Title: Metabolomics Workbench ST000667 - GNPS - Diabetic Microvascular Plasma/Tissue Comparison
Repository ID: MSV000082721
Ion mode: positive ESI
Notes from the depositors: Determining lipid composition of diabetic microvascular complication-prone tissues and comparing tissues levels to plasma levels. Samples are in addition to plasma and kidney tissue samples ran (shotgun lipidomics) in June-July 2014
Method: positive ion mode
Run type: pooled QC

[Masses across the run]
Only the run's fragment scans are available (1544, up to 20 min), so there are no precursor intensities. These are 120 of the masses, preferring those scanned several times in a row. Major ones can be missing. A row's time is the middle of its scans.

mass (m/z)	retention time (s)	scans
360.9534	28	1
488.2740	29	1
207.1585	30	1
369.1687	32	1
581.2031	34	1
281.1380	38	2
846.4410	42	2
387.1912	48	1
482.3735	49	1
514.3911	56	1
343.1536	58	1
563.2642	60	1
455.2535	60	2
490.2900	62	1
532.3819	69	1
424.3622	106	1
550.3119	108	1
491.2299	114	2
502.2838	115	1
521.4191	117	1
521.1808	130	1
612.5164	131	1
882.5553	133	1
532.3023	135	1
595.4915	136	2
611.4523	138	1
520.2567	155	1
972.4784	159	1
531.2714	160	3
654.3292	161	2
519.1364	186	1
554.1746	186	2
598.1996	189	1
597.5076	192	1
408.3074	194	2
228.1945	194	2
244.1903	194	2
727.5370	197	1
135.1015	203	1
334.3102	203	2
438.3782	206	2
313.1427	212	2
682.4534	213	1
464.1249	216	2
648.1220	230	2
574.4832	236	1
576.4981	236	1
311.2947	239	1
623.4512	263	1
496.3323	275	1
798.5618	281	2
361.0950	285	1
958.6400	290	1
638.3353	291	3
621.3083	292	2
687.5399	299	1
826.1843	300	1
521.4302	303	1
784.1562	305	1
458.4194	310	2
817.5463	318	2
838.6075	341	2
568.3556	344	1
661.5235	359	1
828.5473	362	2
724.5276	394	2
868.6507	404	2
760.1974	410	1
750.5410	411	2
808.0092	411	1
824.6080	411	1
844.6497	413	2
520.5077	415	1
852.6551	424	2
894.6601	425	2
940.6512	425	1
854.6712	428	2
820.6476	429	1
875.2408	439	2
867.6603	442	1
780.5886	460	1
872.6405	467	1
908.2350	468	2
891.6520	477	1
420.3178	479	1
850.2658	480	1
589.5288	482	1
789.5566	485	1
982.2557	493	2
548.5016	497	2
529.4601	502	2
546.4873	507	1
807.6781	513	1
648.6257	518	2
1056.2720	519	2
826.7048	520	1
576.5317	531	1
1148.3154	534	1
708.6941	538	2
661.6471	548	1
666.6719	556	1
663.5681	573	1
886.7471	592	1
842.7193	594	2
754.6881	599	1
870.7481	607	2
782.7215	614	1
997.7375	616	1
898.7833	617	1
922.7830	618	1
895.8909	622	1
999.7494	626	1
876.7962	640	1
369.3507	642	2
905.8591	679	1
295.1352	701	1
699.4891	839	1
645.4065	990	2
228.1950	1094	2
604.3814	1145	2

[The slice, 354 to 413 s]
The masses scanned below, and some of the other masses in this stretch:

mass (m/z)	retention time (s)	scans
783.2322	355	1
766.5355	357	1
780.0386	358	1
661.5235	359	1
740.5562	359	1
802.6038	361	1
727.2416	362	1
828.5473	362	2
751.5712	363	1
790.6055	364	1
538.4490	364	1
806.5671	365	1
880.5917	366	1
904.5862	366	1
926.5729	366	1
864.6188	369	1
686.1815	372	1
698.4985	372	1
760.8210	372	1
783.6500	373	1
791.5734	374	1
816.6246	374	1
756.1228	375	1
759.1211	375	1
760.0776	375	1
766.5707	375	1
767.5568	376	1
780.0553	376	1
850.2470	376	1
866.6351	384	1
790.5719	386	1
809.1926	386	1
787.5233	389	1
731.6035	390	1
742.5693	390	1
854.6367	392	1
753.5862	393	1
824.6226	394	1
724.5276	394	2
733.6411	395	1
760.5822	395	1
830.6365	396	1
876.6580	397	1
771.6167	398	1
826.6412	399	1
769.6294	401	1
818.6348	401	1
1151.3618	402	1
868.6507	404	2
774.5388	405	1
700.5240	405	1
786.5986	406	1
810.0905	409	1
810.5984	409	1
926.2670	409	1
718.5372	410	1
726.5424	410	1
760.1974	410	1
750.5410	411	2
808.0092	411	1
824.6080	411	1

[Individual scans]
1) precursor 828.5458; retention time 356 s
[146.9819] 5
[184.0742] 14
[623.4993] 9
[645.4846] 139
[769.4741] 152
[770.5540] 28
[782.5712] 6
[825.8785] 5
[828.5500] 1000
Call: Ion C46H80NNaO8P+, likely [M+Na]+ of C46H80NO8P; structure open.
Peak assignments:
- 769.4741 C43H71NaO8P+ (loss of C3H9N)
- 828.5500 C46H80NNaO8P+ precursor

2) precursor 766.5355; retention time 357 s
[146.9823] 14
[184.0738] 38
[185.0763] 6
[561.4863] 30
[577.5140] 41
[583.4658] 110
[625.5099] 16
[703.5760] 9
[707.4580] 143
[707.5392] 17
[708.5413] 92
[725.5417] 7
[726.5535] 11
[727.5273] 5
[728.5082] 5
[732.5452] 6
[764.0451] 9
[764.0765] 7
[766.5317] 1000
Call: Composition C41H78NNaO8P+; not identified further. Likely class: Glycerophospholipids.
Peak assignments:
- 146.9823 C2H5NaO4P+
- 707.4580 C38H69NaO8P+ (loss of C3H9N)
- 766.5317 C41H78NNaO8P+ precursor

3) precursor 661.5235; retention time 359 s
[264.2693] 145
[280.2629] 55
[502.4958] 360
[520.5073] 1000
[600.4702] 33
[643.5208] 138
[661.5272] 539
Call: Probably PE-Cer 34:1;O2, C36H73N2O6P, as [M+H]+.
Peak assignments:
- 264.2693 C18H34N+
- 280.2629 C18H34NO+
- 502.4958 C34H64NO+
- 520.5073 C34H66NO2+
- 643.5208 C36H72N2O5P+ (loss of H2O)
- 661.5272 C36H74N2O6P+ precursor

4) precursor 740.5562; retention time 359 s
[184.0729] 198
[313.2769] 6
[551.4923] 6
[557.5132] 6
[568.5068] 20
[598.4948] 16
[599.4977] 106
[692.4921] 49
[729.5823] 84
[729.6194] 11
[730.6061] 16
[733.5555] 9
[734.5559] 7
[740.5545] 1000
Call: ether phosphatidylcholine; PC O-34:4; C42H78NO7P; [M+H]+. Only the total of carbons and double bonds is known.
Peak assignments:
- 184.0729 C5H15NO4P+
- 598.4948 C35H69NO4P+
- 740.5545 C42H79NO7P+ precursor

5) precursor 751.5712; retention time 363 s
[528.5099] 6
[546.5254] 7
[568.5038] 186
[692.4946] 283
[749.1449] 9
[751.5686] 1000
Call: Probably SM 36:2;O2, C41H81N2O6P, as [M+Na]+. This scan alone may not settle the call.
Peak assignments:
- 692.4946 C38H72NNaO6P+ (loss of C3H9N)
- 751.5686 C41H81N2NaO6P+ precursor

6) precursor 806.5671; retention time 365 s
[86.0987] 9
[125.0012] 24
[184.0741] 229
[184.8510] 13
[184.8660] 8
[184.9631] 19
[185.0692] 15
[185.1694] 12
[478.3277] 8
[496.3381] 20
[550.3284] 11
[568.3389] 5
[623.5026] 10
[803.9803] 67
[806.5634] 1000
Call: Comes out with scan 1, and the two masses fit one molecule, C46H80NO8P, as [M+Na]+ there and [M+H]+ here. Level 3: PC 38:6 | C46H80NO8P | [M+H]+.
Peak assignments:
- 125.0012 C2H6O4P+
- 184.0741 C5H15NO4P+
- 496.3381 C24H51NO7P+
- 550.3284 C30H49NO6P+
- 806.5634 C46H81NO8P+ precursor

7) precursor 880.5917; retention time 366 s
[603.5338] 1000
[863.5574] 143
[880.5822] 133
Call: Level 3: PI 36:2 | C45H83O13P | [M+NH4]+.
Peak assignments:
- 603.5338 C39H71O4+

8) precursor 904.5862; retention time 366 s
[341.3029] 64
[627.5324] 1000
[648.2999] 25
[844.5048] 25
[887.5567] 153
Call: PI 38:4, C47H83O13P, [M+NH4]+; phosphatidylinositol by its class-specific fragments.
Peak assignments:
- 341.3029 C21H41O3+

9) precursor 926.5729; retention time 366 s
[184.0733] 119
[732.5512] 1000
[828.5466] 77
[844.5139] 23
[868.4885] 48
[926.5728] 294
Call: Composition C47H86NNaO13P+; not identified further. Another ion of the same compound would help confirm this.

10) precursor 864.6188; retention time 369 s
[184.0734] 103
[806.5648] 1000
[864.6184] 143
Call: Tentative composition C46H90NO11S+.

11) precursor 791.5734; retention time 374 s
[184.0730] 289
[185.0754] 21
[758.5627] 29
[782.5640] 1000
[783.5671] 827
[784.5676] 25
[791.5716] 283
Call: Tentative composition C46H81NO7P+. What was isolated is the M+1 isotope of that ion.

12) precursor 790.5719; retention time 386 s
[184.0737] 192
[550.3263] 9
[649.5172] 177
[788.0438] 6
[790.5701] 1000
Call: Probably PC O-38:7, C46H80NO7P, as [M+H]+.
Peak assignments:
- 184.0737 C5H15NO4P+
- 550.3263 C30H49NO6P+
- 790.5701 C46H81NO7P+ precursor

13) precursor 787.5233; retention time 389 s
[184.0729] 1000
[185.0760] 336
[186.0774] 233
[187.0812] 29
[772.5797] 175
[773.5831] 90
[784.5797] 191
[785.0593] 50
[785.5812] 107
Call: Composition C40H78NNaO10P+; not identified further. What was isolated is the M+1 isotope of that ion.

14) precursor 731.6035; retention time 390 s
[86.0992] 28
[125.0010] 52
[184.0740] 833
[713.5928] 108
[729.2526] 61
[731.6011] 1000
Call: Level 3: SM 36:1;O2 | C41H83N2O6P | [M+H]+.
Peak assignments:
- 125.0010 C2H6O4P+
- 184.0740 C5H15NO4P+
- 713.5928 C41H82N2O5P+ (loss of H2O)
- 731.6011 C41H84N2O6P+ precursor

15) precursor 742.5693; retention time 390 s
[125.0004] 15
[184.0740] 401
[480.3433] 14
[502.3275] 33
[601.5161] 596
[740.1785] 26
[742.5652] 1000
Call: [M+H]+ of PC O-34:3, C42H80NO7P (rule-based lipid annotation).
Peak assignments:
- 184.0740 C5H15NO4P+
- 502.3275 C26H49NO6P+

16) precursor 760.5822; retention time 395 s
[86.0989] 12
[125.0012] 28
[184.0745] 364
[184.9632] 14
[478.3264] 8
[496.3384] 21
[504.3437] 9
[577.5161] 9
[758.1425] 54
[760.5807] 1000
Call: Level 3: PC 34:1 | C42H82NO8P | [M+H]+.
Peak assignments:
- 125.0012 C2H6O4P+
- 184.0745 C5H15NO4P+
- 496.3384 C24H51NO7P+
- 760.5807 C42H83NO8P+ precursor

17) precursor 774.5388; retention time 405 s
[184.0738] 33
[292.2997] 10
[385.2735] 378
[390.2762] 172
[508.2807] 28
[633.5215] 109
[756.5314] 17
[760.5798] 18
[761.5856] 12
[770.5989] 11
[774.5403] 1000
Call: Composition C45H77NO7P+; not identified further.
Peak assignments:
- 184.0738 C5H15NO4P+
- 390.2762 C20H41NO4P+
- 508.2807 C27H43NO6P+
- 756.5314 C45H75NO6P+ (loss of H2O)
- 774.5403 C45H77NO7P+ precursor

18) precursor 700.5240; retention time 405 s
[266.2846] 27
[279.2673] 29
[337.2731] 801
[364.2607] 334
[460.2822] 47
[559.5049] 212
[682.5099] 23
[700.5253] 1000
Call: A weak lead: PE O-34:3, C39H74NO7P, [M+H]+.
Peak assignments:
- 337.2731 C21H37O3+
- 364.2607 C18H39NO4P+
- 460.2822 C23H43NO6P+
- 700.5253 C39H75NO7P+ precursor

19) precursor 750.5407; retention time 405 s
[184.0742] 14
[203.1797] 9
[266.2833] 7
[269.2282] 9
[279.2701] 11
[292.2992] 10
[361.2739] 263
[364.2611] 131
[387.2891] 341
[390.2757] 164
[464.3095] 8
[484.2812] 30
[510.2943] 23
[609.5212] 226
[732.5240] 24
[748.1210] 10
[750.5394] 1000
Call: Ion C43H77NO7P+, likely [M+H]+ of C43H76NO7P; structure open.
Peak assignments:
- 184.0742 C5H15NO4P+
- 361.2739 C23H37O3+
- 364.2611 C18H39NO4P+
- 387.2891 C25H39O3+
- 390.2757 C20H41NO4P+
- 484.2812 C25H43NO6P+
- 750.5394 C43H77NO7P+ precursor

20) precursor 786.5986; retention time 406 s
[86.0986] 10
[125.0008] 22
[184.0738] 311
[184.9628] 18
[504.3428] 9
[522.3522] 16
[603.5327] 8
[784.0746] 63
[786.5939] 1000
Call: phosphatidylcholine; PC 36:2; C44H84NO8P; [M+H]+.
Peak assignments:
- 125.0008 C2H6O4P+
- 184.0738 C5H15NO4P+
- 522.3522 C26H53NO7P+
- 786.5939 C44H85NO8P+ precursor

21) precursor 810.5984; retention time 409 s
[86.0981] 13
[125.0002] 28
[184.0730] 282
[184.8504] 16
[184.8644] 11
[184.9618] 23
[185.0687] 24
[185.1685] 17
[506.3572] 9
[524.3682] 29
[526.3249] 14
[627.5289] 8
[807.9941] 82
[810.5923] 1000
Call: Level 3: PC 38:4 | C46H84NO8P | [M+H]+.
Peak assignments:
- 125.0002 C2H6O4P+
- 184.0730 C5H15NO4P+
- 524.3682 C26H55NO7P+

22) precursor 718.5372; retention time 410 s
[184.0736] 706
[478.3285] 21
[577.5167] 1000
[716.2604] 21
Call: Composition C39H77NO8P+; not identified further.
Peak assignments:
- 184.0736 C5H15NO4P+
- 577.5167 C37H69O4+

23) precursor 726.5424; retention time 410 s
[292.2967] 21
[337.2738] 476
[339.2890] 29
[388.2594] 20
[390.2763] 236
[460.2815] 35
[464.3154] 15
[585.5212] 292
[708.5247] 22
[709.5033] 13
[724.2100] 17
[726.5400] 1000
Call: [M+H]+ of PE O-36:4, C41H76NO7P.
Peak assignments:
- 337.2738 C21H37O3+
- 339.2890 C21H39O3+
- 388.2594 C20H39NO4P+
- 390.2763 C20H41NO4P+
- 460.2815 C23H43NO6P+
- 726.5400 C41H77NO7P+ precursor

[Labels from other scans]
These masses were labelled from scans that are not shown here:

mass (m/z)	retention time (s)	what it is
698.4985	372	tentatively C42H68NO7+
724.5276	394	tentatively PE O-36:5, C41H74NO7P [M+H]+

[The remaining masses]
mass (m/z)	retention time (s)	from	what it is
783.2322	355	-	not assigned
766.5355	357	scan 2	C41H78NNaO8P+
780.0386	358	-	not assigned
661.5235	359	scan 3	likely PE-Cer 34:1;O2, C36H73N2O6P [M+H]+
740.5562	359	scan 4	PC O-34:4, C42H78NO7P [M+H]+
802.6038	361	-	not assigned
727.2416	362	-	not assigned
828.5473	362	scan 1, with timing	probably [M+Na]+ of the molecule that gives 806.5671 (PC 38:6)
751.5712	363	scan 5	likely SM 36:2;O2, C41H81N2O6P [M+Na]+
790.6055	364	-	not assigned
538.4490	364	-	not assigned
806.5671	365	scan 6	PC 38:6, C46H80NO8P [M+H]+
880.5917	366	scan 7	PI 36:2, C45H83O13P [M+NH4]+
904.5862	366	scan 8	PI 38:4, C47H83O13P [M+NH4]+
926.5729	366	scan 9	probably C47H86NNaO13P+
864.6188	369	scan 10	tentatively C46H90NO11S+
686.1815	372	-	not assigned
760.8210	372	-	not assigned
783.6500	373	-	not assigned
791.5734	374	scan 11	perhaps an isotope peak of C46H81NO7P+
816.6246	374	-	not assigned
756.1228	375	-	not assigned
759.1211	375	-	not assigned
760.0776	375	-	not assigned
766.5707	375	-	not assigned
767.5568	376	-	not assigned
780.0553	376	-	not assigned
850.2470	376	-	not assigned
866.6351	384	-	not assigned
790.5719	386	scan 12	likely PC O-38:7, C46H80NO7P [M+H]+
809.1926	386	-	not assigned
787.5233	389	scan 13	perhaps an isotope peak of C40H78NNaO10P+
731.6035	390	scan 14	SM 36:1;O2, C41H83N2O6P [M+H]+
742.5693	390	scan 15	PC O-34:3, C42H80NO7P [M+H]+
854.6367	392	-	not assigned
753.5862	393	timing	probably [M+Na]+ of the molecule that gives 731.6035 (SM 36:1;O2)
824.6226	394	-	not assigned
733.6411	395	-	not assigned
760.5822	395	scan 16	PC 34:1, C42H82NO8P [M+H]+
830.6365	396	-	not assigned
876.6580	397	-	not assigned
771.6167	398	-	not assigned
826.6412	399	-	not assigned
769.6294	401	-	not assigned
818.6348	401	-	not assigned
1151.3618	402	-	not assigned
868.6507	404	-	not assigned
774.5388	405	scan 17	C45H77NO7P+
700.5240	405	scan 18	tentatively PE O-34:3, C39H74NO7P [M+H]+
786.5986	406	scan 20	PC 36:2, C44H84NO8P [M+H]+
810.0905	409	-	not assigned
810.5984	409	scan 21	PC 38:4, C46H84NO8P [M+H]+
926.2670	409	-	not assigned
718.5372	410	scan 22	C39H77NO8P+
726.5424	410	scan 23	PE O-36:4, C41H76NO7P [M+H]+
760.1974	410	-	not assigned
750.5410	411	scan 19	probably C43H76NO7P [M+H]+
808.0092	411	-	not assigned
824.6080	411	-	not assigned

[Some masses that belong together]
- At 365 s, 2 masses probably come from one molecule, PC 38:6 (C46H80NO8P): 806.5671 [M+H]+ and 828.5473 [M+Na]+.
- At 390 s, 2 masses probably come from one molecule, SM 36:1;O2 (C41H83N2O6P): 731.6035 [M+H]+ and 753.5862 [M+Na]+.